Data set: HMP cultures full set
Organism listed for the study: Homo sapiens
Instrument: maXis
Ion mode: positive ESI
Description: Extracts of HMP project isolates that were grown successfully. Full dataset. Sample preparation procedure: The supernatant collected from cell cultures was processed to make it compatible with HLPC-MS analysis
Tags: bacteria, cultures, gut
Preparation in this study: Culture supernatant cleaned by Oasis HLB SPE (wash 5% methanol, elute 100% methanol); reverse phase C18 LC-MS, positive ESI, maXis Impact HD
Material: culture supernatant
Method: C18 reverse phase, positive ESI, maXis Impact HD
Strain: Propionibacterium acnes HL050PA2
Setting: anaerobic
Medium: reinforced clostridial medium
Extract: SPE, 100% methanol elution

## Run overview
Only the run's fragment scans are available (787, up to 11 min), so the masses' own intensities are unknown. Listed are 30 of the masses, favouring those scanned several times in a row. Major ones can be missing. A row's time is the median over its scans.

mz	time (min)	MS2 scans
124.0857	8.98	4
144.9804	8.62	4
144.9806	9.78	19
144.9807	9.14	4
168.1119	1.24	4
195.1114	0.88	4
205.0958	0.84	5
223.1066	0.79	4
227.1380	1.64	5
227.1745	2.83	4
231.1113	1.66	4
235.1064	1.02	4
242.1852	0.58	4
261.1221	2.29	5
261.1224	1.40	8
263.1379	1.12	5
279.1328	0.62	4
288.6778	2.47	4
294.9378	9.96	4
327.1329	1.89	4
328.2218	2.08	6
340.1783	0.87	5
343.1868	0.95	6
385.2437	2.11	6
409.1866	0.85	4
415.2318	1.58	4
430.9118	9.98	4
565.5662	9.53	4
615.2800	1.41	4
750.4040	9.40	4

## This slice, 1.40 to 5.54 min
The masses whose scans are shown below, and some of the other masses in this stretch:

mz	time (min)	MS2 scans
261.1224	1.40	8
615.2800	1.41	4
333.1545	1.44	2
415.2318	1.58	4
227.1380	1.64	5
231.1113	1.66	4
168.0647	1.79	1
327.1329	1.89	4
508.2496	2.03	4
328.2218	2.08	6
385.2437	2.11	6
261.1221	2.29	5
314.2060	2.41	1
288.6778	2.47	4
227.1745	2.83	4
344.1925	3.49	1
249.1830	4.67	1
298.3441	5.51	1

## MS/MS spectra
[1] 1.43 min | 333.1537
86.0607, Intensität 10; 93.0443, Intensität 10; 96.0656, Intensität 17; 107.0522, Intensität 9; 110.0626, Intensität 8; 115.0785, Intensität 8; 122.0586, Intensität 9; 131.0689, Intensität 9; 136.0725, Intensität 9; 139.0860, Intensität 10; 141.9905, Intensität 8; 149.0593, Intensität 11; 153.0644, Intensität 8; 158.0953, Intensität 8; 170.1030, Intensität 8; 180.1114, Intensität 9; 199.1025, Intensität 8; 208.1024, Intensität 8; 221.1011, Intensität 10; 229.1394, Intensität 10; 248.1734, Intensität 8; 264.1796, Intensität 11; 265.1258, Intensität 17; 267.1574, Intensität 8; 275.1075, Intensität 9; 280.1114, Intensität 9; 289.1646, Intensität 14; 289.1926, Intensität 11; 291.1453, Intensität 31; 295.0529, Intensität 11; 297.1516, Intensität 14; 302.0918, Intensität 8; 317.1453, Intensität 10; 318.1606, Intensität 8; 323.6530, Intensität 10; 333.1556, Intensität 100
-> Neutral losses: CO2 to 289.1646. Fragments with one fitting formula: 93.0443 C5H5N2+, 86.0607 C4H8NO+. No confident formula. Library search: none.

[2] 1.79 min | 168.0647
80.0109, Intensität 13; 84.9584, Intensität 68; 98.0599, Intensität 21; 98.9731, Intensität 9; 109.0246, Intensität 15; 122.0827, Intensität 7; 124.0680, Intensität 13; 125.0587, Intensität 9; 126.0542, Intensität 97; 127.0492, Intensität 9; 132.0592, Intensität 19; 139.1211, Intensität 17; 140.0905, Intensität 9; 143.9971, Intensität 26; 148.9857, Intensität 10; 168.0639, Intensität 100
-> Neutral losses: C2H2O to 126.0542. The ion is C8H10NO3+. This scan alone may not settle the call.

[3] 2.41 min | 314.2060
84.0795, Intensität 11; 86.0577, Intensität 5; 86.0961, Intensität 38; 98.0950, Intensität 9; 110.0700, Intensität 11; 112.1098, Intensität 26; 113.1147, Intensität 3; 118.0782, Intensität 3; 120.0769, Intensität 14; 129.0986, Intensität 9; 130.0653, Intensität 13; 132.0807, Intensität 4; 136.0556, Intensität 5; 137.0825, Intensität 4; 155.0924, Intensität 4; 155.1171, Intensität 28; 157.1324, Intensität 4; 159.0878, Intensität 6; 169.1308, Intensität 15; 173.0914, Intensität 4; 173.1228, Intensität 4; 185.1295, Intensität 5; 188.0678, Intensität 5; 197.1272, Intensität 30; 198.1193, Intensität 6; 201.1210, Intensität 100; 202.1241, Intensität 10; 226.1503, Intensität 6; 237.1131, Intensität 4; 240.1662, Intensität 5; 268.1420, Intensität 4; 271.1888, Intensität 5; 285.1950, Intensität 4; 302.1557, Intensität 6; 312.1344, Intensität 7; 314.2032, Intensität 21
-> The ion is C15H28N3O4+. This scan alone may not settle the call.

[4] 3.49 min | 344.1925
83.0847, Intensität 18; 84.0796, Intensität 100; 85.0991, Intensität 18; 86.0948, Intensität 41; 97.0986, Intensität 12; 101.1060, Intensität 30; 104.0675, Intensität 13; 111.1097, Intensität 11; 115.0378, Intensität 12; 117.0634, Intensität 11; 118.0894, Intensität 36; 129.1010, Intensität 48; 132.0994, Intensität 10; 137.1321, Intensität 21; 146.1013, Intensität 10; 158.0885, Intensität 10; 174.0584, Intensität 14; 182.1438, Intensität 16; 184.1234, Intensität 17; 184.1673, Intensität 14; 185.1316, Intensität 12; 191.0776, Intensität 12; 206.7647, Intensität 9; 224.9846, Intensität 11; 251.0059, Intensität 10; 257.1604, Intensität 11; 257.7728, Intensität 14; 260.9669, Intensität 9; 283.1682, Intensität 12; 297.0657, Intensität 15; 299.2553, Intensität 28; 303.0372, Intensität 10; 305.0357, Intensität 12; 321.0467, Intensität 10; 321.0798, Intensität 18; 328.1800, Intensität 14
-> Fragments with one fitting formula: 137.1321 C10H17+, 101.1060 C5H13N2+, 84.0796 C5H10N+, 83.0847 C6H11+. Often a marker: 84.0796 (lysine or pipecolate immonium); isomers are possible. No confident formula. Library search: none.

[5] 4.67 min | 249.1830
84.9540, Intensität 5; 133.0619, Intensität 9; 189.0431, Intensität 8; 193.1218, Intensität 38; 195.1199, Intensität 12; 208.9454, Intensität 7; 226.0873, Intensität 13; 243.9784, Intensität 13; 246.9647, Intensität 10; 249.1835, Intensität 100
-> The ion is C16H25O2+. This scan alone may not settle the call.

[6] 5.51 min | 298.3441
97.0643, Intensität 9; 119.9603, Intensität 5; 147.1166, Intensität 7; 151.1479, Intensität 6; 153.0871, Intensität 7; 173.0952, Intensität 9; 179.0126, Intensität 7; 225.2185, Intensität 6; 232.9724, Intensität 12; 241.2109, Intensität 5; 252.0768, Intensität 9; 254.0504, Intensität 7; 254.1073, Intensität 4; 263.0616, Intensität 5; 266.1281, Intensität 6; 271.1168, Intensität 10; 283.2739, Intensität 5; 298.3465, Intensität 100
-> Ion formula probably C20H44N+. This scan alone may not settle the call.

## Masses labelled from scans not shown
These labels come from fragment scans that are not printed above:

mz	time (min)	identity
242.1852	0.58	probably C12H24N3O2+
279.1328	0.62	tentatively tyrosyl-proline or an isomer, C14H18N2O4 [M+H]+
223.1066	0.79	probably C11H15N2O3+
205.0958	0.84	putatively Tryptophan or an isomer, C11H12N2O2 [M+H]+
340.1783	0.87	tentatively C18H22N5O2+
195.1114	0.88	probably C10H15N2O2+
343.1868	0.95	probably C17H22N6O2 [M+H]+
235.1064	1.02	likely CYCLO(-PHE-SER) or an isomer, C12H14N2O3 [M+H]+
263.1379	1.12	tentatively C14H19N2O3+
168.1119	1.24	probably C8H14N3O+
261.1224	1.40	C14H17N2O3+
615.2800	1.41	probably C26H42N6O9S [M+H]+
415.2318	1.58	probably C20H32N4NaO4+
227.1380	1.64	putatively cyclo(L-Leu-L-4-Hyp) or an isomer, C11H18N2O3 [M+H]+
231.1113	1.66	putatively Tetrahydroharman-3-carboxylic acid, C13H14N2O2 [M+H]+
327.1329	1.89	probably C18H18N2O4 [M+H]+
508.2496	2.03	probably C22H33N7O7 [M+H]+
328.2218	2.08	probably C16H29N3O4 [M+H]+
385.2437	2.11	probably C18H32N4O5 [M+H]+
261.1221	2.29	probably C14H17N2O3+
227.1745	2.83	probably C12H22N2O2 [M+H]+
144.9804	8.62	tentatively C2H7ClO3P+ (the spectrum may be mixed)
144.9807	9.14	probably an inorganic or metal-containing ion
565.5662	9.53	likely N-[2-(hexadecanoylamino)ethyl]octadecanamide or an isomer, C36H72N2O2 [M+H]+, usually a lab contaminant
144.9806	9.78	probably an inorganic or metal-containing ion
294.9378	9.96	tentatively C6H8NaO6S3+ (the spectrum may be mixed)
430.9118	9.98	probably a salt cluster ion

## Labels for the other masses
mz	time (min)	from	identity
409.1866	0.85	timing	probably [2M+H]+ of the molecule that gives 205.0958 (putatively Tryptophan or an isomer)
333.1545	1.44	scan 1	unlabelled
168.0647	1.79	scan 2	probably C8H10NO3+
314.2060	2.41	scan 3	probably C15H28N3O4+
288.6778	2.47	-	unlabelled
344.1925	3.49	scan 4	unlabelled
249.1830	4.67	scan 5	probably C16H25O2+
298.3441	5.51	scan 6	tentatively C20H44N+
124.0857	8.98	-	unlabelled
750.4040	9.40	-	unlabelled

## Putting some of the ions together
- At 0.84 min, 2 masses probably come from one molecule, putatively Tryptophan or an isomer (C11H12N2O2): 205.0958 [M+H]+ and 409.1866 [2M+H]+.